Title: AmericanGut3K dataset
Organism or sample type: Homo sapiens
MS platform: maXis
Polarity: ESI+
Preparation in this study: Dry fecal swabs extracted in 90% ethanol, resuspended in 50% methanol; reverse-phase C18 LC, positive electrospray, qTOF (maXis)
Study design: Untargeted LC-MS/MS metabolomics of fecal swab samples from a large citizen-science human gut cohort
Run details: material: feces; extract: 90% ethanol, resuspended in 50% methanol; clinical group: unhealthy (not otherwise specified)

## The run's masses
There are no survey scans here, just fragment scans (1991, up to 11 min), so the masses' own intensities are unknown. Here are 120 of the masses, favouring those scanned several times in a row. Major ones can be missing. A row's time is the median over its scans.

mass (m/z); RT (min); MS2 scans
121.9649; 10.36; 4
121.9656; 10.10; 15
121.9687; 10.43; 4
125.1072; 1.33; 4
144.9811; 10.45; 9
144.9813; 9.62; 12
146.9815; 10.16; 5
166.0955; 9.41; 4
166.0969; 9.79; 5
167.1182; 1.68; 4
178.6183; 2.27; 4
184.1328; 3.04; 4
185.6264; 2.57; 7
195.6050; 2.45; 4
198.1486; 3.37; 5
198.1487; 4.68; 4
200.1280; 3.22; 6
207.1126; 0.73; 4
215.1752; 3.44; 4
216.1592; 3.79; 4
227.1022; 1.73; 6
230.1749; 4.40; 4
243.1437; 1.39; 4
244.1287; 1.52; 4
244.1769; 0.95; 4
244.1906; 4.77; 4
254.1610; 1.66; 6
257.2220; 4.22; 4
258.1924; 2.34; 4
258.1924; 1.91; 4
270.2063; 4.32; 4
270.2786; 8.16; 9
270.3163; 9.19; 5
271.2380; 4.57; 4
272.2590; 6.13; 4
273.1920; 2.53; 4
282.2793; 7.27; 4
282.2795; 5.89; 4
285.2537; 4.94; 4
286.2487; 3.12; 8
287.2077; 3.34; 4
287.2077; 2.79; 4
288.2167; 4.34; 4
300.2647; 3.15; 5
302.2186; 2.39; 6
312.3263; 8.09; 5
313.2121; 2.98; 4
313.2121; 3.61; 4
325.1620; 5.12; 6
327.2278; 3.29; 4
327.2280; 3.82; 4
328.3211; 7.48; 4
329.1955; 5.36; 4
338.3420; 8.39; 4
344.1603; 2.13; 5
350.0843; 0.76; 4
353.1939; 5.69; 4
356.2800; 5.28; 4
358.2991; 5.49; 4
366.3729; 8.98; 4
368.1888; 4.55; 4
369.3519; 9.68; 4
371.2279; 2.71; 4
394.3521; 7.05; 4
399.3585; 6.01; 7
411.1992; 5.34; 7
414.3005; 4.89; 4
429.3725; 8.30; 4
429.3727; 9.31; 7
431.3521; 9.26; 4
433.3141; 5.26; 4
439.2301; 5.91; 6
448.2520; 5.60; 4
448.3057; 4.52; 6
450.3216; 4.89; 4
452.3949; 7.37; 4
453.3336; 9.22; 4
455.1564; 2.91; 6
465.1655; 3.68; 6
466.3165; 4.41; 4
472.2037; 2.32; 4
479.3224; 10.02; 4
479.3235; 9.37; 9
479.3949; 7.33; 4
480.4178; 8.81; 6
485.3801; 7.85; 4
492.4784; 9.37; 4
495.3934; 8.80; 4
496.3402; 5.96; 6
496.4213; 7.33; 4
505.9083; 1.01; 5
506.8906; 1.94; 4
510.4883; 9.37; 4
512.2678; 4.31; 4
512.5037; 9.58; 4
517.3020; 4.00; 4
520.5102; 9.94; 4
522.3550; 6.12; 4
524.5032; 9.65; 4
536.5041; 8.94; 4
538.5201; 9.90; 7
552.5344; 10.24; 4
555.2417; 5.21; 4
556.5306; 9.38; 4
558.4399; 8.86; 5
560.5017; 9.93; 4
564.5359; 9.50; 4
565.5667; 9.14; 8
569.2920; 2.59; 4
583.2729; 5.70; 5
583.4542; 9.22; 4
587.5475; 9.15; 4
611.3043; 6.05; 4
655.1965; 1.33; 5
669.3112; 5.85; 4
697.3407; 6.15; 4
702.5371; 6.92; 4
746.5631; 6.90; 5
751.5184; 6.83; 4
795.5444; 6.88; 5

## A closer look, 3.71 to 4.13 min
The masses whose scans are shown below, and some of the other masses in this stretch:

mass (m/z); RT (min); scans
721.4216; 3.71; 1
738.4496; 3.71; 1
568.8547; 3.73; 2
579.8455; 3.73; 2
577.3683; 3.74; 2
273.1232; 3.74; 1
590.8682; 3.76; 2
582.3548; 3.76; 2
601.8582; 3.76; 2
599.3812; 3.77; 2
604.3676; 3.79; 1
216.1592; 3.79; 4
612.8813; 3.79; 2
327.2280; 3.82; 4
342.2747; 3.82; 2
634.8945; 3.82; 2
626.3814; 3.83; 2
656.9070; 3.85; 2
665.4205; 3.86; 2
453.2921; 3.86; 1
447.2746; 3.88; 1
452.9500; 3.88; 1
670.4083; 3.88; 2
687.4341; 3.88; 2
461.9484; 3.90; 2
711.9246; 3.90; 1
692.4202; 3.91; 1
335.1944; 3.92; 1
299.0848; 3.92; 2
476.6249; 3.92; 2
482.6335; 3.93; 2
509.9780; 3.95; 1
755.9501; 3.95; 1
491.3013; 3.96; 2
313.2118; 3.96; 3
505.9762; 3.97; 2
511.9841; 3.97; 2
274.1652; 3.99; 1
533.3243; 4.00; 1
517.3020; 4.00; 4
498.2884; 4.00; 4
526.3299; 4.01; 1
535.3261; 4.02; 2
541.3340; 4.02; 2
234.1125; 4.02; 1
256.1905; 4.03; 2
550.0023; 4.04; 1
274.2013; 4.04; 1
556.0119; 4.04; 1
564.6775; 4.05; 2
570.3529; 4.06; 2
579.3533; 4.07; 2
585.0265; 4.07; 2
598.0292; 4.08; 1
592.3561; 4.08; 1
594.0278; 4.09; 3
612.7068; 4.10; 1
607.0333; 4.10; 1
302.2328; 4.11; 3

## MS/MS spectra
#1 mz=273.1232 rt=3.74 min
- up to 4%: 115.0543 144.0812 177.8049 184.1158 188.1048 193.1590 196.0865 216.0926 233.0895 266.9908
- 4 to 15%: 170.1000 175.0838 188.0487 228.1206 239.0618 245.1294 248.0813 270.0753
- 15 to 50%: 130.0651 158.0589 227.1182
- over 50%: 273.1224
C15H17N2O3+; most likely C15H16N2O3 as [M+H]+. No structure assigned.
Peaks:
- 273.1224 = precursor
- 227.1182 = C14H15N2O+ (CH2O2 lost)
- 158.0589 = C10H8NO+
- 144.0812 = C10H10N+
- 130.0651 = C9H8N+
- 115.0543 = C9H7+

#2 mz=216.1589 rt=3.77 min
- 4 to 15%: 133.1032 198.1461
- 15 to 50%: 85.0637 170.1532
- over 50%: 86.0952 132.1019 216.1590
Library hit: CCCCC(=O)NC(CC(C)C)C(=O)O; C11H21NO3; [M+H]+. Isomers are not excluded.
Peaks:
- 216.1590 = precursor
- 170.1532 = C10H20NO+ (CH2O2 lost)
- 132.1019 = C6H14NO2+ (C5H8O lost)
- 86.0952 = C5H12N+
- 85.0637 = C5H9O+

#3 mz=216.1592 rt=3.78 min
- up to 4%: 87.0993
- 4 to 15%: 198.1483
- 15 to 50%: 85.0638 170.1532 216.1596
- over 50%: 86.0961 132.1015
C11H22NO3+; most likely C11H21NO3 as [M+H]+. No structure assigned. Likely class: Carboxylic acids and derivatives.
Peaks:
- 216.1596 = precursor
- 198.1483 = C11H20NO2+ (H2O lost)
- 170.1532 = C10H20NO+ (CH2O2 lost)
- 132.1015 = C6H14NO2+ (C5H8O lost)
- 86.0961 = C5H12N+
- 85.0638 = C5H9O+
Ranked candidates for C11H21NO3 [M+H]+:
- 0.05 4-methyl-2-(3-methylbutanoylamino)pentanoic acid, CC(C)CC(=O)NC(CC(C)C)C(=O)O (in silico)
- 0.05 4-methyl-2-(2-methylbutanoylamino)pentanoic acid, CCC(C)C(=O)NC(CC(C)C)C(=O)O
- 0.90 not listed

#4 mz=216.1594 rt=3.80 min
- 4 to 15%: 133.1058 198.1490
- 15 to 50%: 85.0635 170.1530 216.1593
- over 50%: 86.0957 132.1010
C11H22NO3+; most likely C11H21NO3 as [M+H]+. No structure assigned. Likely class: Carboxylic acids and derivatives.
Peaks:
- 216.1593 = precursor
- 198.1490 = C11H20NO2+ (H2O lost)
- 170.1530 = C10H20NO+ (CH2O2 lost)
- 132.1010 = C6H14NO2+ (C5H8O lost)
- 86.0957 = C5H12N+
Ranked candidates for C11H21NO3 [M+H]+:
- 0.05 4-methyl-2-(3-methylbutanoylamino)pentanoic acid, CC(C)CC(=O)NC(CC(C)C)C(=O)O (in silico)
- 0.05 4-methyl-2-(2-methylbutanoylamino)pentanoic acid, CCC(C)C(=O)NC(CC(C)C)C(=O)O
- 0.90 not listed

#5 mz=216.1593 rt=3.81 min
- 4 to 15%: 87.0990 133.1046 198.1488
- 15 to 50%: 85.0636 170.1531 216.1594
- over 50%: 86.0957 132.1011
C11H22NO3+; most likely C11H21NO3 as [M+H]+. No structure assigned. Likely class: Carboxylic acids and derivatives.
Peaks:
- 216.1594 = precursor
- 198.1488 = C11H20NO2+ (H2O lost)
- 170.1531 = C10H20NO+ (CH2O2 lost)
- 132.1011 = C6H14NO2+ (C5H8O lost)
- 86.0957 = C5H12N+
- 85.0636 = C5H9O+
Ranked candidates for C11H21NO3 [M+H]+:
- 0.05 4-methyl-2-(3-methylbutanoylamino)pentanoic acid, CC(C)CC(=O)NC(CC(C)C)C(=O)O (in silico)
- 0.05 4-methyl-2-(2-methylbutanoylamino)pentanoic acid, CCC(C)C(=O)NC(CC(C)C)C(=O)O
- 0.90 not listed

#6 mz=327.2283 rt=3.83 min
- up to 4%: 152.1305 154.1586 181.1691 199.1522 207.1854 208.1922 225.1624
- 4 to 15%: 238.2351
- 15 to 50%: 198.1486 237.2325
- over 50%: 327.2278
Best formula C17H30N2O4 as [M+H]+; not identified further.
Peaks:
- 327.2278 = precursor
- 237.2325 = C15H29N2+ (C2H2O4 lost)
- 207.1854 = C13H23N2+
- 198.1486 = C11H20NO2+
- 181.1691 = C11H21N2+

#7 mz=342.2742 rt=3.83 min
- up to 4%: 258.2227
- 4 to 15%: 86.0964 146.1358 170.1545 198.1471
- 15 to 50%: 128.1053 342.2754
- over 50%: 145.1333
Low-mass fragments fit 145.1333 C7H17N2O+, 86.0964 C5H12N+.

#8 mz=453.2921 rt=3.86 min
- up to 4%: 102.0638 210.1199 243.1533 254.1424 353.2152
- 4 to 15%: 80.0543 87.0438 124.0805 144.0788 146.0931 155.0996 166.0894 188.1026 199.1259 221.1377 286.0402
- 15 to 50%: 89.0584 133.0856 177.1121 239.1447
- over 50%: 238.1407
Elutes with scan 2, and together they fit one molecule, C11H21NO3, as [M+H]+ there and [2M+Na]+ here. So this ion is probably C22H42N2NaO6+.
Peaks:
- 238.1407 = C11H21NNaO3+
- 146.0931 = C8H13NNa+
- 144.0788 = C8H11NNa+
- 87.0438 = C4H7O2+

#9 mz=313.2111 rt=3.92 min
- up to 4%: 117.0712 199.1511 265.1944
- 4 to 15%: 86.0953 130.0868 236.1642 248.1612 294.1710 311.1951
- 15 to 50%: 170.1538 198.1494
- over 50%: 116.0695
C16H29N2O4+; most likely C16H28N2O4 as [M+H]+. No structure assigned. A better scan would help confirm this.
Peaks:
- 236.1642 = C14H22NO2+ (C2H7NO2 lost)
- 170.1538 = C10H20NO+
- 116.0695 = C5H10NO2+
- 86.0953 = C5H12N+

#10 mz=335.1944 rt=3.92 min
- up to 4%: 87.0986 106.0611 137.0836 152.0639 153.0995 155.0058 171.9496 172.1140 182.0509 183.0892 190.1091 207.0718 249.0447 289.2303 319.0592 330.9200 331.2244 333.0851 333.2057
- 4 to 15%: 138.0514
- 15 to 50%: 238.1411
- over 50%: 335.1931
Appears at about the same time as scan 9, and the two masses fit one molecule, C16H28N2O4, as [M+H]+ there and [M+Na]+ here. The ion is then C16H28N2NaO4+.
Peaks:
- 335.1931 = precursor
- 238.1411 = C11H21NNaO3+ (C5H7NO lost)
- 155.0058 = C3H4N2NaO4+
- 153.0995 = C6H14N2NaO+
- 138.0514 = C5H9NNaO2+
- 137.0836 = C8H11NO+•

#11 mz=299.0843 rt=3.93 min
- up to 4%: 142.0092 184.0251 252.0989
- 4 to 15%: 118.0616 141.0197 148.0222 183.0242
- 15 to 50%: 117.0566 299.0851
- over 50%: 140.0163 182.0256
C16H15N2O2S+; most likely C16H14N2O2S as [M+H]+. No structure assigned.
Peaks:
- 299.0851 = precursor
- 182.0256 = C8H8NO2S+
- 140.0163 = C6H6NOS+
- 117.0566 = C8H7N+•
Ranked candidates for C16H14N2O2S [M+H]+:
- 0.17 CC(=O)Nc1ccc(O)c(Sc2c[nH]c3ccccc23)c1 (in silico)
- 0.83 not listed

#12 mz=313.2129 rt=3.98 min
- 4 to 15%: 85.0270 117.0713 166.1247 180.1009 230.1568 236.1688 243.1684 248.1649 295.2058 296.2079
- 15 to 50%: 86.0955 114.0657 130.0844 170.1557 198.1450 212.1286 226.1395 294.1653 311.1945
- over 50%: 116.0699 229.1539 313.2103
C16H29N2O4+; most likely C16H28N2O4 as [M+H]+. No structure assigned.
Peaks:
- 313.2103 = precursor
- 296.2079 = C16H28N2O3+•
- 248.1649 = C15H22NO2+
- 243.1684 = C12H23N2O3+ (C4H6O lost)
- 229.1539 = C11H21N2O3+ (C5H8O lost)
- 212.1286 = C11H18NO3+
- 180.1009 = C10H14NO2+
- 116.0699 = C5H10NO2+
- 86.0955 = C5H12N+

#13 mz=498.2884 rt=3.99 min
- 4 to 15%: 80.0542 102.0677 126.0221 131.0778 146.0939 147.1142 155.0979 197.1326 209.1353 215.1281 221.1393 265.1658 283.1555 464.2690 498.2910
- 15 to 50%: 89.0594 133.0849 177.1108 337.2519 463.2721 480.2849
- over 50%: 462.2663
Ion formula C26H44NO6S+; adduct and structure open. Likely class: Steroids and steroid derivatives.
Peaks:
- 498.2910 = precursor
- 462.2663 = C26H40NO4S+ (2 H2O lost)
- 337.2519 = C24H33O+
- 283.1555 = C12H27O5S+
- 215.1281 = C11H19O4+
- 209.1353 = C13H21S+
- 197.1326 = C15H17+
- 126.0221 = C2H8NO3S+

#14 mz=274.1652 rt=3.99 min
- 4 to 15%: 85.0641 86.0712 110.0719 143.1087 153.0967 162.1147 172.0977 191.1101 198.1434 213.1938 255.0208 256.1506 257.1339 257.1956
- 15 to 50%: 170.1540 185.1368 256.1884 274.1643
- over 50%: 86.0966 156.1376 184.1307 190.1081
Ion formula C13H24NO5+; adduct and structure open. A better scan would help confirm this.

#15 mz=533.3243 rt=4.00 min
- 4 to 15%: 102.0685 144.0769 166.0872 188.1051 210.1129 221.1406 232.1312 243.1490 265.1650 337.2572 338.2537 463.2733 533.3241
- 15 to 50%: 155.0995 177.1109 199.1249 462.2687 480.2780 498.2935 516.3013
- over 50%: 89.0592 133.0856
Tentatively Taurocholic acid, CC(CCC(=O)NCCS(=O)(=O)O)C1CCC2C3C(O)CC4CC(O)CCC4(C)C3CC(O)C12C or a related isomer (C26H45NO7S, [M+NH4]+). Likely class: Steroids and steroid derivatives.
Peaks:
- 533.3241 = precursor
- 480.2780 = C26H42NO5S+ (2 H2O + NH3 lost)
- 338.2537 = C16H36NO6+
- 337.2572 = C17H37O6+
- 265.1650 = C12H25O6+
- 243.1490 = C15H19N2O+
- 232.1312 = C14H18NO2+
- 210.1129 = C11H16NO3+
- 199.1249 = C10H19N2S+
Ranked candidates for C26H45NO7S [M+NH4]+:
- 0.11 Taurocholic acid, CC(CCC(=O)NCCS(=O)(=O)O)C1CCC2C3C(O)CC4CC(O)CCC4(C)C3CC(O)C12C
- 0.04 taurohyocholic acid, CC(CCC(=O)NCCS(=O)(=O)O)C1CCC2C3C(O)C(O)C4CC(O)CCC4(C)C3CCC12C
- 0.04 CC1CC(O)CC2CC(O)C3C(CC(O)C4(C)C(C(C)CCC(=O)NCCS(=O)(=O)O)CCC34)C12
- 0.81 not listed

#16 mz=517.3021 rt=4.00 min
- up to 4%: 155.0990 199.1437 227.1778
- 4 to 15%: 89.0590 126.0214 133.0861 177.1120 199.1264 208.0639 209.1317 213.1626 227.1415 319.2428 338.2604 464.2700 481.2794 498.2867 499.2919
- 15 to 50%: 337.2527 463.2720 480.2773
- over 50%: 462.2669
Low-mass fragments fit 133.0861 C6H13O3+, 89.0590 C4H9O2+.

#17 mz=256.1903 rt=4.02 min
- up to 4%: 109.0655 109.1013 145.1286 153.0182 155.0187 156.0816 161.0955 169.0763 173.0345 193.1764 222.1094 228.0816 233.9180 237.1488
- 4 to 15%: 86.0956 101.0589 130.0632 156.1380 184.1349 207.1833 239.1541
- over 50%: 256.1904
C14H26NO3+; most likely C14H25NO3 as [M+H]+. No structure assigned.

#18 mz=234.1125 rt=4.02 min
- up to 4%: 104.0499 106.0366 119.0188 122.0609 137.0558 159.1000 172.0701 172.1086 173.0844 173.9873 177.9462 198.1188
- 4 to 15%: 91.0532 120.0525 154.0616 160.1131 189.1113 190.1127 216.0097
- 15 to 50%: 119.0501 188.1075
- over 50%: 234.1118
Ion formula C13H16NO3+; adduct and structure open.

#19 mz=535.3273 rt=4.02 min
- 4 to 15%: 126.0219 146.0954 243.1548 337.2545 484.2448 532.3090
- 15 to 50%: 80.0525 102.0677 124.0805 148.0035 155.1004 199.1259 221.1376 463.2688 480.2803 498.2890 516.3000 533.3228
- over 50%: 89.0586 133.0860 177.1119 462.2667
Tentative composition C30H47O8+. A better scan would help confirm this. Much of the strong signal is not assigned to this ion.

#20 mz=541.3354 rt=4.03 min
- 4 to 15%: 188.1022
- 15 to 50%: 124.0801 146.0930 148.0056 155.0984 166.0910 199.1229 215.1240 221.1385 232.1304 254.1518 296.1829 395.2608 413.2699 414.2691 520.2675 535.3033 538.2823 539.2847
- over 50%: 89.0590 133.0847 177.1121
Low-mass fragments fit 89.0590 C4H9O2+. Possible markers: 89.0590 (polyethylene glycol unit).

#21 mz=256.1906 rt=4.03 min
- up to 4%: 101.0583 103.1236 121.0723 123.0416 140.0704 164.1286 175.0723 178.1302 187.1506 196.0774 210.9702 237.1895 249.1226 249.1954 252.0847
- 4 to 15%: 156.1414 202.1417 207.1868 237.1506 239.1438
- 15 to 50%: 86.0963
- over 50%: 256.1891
C14H26NO3+; most likely C14H25NO3 as [M+H]+. No structure assigned.

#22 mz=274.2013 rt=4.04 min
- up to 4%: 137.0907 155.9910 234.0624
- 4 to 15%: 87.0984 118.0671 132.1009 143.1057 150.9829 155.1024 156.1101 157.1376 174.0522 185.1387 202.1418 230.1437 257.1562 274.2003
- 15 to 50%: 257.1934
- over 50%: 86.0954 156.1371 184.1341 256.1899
C14H28NO4+; most likely C14H27NO4 as [M+H]+. No structure assigned. Likely class: Carboxylic acids and derivatives.
Peaks:
- 274.2003 = precursor
- 256.1899 = C14H26NO3+ (H2O lost)
- 156.1371 = C9H18NO+
- 143.1057 = C8H15O2+
- 132.1009 = C6H14NO2+
- 86.0954 = C5H12N+

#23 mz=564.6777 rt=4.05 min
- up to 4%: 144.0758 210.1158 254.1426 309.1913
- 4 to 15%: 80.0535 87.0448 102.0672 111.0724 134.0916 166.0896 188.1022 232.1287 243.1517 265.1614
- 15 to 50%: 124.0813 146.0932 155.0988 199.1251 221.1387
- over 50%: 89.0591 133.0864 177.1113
Low-mass fragments fit 133.0864 C6H13O3+, 89.0591 C4H9O2+. Possible markers: 133.0864 (polyethylene glycol unit), 89.0591 (polyethylene glycol unit).

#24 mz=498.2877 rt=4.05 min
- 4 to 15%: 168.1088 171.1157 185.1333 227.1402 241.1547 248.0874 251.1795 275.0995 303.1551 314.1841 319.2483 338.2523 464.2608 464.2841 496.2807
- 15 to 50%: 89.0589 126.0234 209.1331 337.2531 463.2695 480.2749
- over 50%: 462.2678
Comes out with scan 15, and together they fit one molecule, C26H45NO7S, as [M+NH4]+ there and [M+H-H2O]+ here. The ion is then C26H44NO6S+.
Peaks:
- 480.2749 = C26H42NO5S+ (H2O lost)
- 462.2678 = C26H40NO4S+ (2 H2O lost)
- 338.2523 = C16H36NO6+
- 319.2483 = C17H35O5+
- 251.1795 = C19H23+
- 171.1157 = C13H15+

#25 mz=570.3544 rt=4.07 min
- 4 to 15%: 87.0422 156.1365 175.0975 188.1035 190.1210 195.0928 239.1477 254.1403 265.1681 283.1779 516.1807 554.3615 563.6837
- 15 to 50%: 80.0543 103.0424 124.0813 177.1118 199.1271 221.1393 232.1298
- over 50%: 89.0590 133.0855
Low-mass fragments fit 89.0590 C4H9O2+. Possible markers: 89.0590 (polyethylene glycol unit).

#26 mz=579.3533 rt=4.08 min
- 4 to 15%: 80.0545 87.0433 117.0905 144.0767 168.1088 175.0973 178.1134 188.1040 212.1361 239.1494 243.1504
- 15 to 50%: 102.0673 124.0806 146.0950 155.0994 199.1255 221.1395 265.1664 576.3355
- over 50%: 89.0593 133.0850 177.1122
Tentative composition C32H51O9+. A better scan would help confirm this.
Peaks:
- 239.1494 = C10H23O6+
- 117.0905 = C6H13O2+
- 87.0433 = C4H7O2+

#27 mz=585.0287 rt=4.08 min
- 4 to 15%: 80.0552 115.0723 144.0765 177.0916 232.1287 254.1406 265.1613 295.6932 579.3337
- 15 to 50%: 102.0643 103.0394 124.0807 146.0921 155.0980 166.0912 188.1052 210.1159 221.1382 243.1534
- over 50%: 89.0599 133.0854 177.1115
Low-mass fragments fit 103.0394 C4H7O3+, 89.0599 C4H9O2+. Possible markers: 89.0599 (polyethylene glycol unit).

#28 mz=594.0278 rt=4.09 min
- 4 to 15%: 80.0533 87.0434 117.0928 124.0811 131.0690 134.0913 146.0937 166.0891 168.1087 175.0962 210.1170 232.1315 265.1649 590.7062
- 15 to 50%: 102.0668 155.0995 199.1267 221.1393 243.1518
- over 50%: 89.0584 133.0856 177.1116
Low-mass fragments fit 133.0856 C6H13O3+, 87.0434 C4H7O2+. Possible markers: 133.0856 (polyethylene glycol unit).

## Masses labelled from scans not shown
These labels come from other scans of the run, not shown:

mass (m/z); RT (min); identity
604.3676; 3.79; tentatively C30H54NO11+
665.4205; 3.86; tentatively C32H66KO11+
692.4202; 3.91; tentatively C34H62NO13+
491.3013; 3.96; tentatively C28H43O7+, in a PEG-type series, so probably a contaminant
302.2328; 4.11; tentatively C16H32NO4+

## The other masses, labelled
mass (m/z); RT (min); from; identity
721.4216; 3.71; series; probably an ethoxylated polymer, one of a series 44.026 Da apart in neutral mass
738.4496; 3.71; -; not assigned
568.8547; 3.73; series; probably an ethoxylated polymer, one of a series 44.026 Da apart in neutral mass
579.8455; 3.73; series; probably an ethoxylated polymer, one of a series 44.026 Da apart in neutral mass
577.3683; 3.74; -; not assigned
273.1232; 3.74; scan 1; probably C15H16N2O3 [M+H]+
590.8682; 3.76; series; probably an ethoxylated polymer, one of a series 44.026 Da apart in neutral mass
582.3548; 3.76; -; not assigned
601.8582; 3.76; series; probably an ethoxylated polymer, one of a series 44.026 Da apart in neutral mass
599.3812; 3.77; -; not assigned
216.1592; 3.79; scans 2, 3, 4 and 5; putatively CCCCC(=O)NC(CC(C)C)C(=O)O or an isomer, C11H21NO3 [M+H]+
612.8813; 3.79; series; probably an ethoxylated polymer, one of a series 44.026 Da apart in neutral mass
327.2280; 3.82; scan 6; probably C17H30N2O4 [M+H]+
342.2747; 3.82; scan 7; not assigned
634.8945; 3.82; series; probably an ethoxylated polymer, one of a series 44.026 Da apart in neutral mass
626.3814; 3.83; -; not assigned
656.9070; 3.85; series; probably an ethoxylated polymer, one of a series 44.026 Da apart in neutral mass
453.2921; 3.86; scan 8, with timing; probably [2M+Na]+ of the molecule that gives 216.1592 (putatively CCCCC(=O)NC(CC(C)C)C(=O)O or an isomer)
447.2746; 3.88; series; probably an ethoxylated polymer, one of a series 44.026 Da apart in neutral mass
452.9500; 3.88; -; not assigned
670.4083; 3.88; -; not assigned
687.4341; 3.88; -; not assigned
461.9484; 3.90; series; probably an ethoxylated polymer, one of a series 44.026 Da apart in neutral mass
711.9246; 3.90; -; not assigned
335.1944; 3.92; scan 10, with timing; probably [M+Na]+ of the molecule that gives 313.2118 (C16H28N2O4)
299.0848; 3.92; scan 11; probably C16H14N2O2S [M+H]+
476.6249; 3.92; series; probably an ethoxylated polymer, one of a series 44.026 Da apart in neutral mass
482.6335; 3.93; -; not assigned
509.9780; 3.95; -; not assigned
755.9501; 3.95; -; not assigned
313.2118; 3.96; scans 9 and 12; probably C16H28N2O4 [M+H]+
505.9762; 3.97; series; probably an ethoxylated polymer, one of a series 44.026 Da apart in neutral mass
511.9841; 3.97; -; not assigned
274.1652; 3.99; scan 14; probably C13H24NO5+
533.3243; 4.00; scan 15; tentatively Taurocholic acid or an isomer, C26H45NO7S [M+NH4]+
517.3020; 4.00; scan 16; not assigned
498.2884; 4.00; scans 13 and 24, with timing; probably [M+H-H2O]+ of the molecule that gives 533.3243 (tentatively Taurocholic acid or an isomer)
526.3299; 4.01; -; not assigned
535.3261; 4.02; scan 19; tentatively C30H47O8+ (the spectrum may be mixed), in a PEG-type series, so probably a contaminant
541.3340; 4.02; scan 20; not assigned
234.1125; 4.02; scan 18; probably C13H16NO3+
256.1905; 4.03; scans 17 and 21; probably C14H25NO3 [M+H]+
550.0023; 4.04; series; probably an ethoxylated polymer, one of a series 44.026 Da apart in neutral mass
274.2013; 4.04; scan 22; probably C14H27NO4 [M+H]+
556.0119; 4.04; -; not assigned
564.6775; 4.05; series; probably an ethoxylated polymer, one of a series 44.026 Da apart in neutral mass
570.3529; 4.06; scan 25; not assigned
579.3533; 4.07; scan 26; tentatively C32H51O9+, in a PEG-type series, so probably a contaminant
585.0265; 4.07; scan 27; not assigned
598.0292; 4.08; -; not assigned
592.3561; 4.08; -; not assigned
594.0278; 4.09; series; probably an ethoxylated polymer, one of a series 44.026 Da apart in neutral mass
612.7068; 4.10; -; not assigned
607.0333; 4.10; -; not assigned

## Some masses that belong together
- At 3.79 min, 2 masses probably come from one molecule, putatively CCCCC(=O)NC(CC(C)C)C(=O)O or an isomer (C11H21NO3): 216.1592 [M+H]+ and 453.2921 [2M+Na]+.
- At 3.96 min, 2 masses probably come from one molecule, C16H28N2O4: 313.2118 [M+H]+ and 335.1944 [M+Na]+.
- At 4.00 min, 2 masses probably come from one molecule, tentatively Taurocholic acid or an isomer (C26H45NO7S): 533.3243 [M+NH4]+ and 498.2884 [M+H-H2O]+.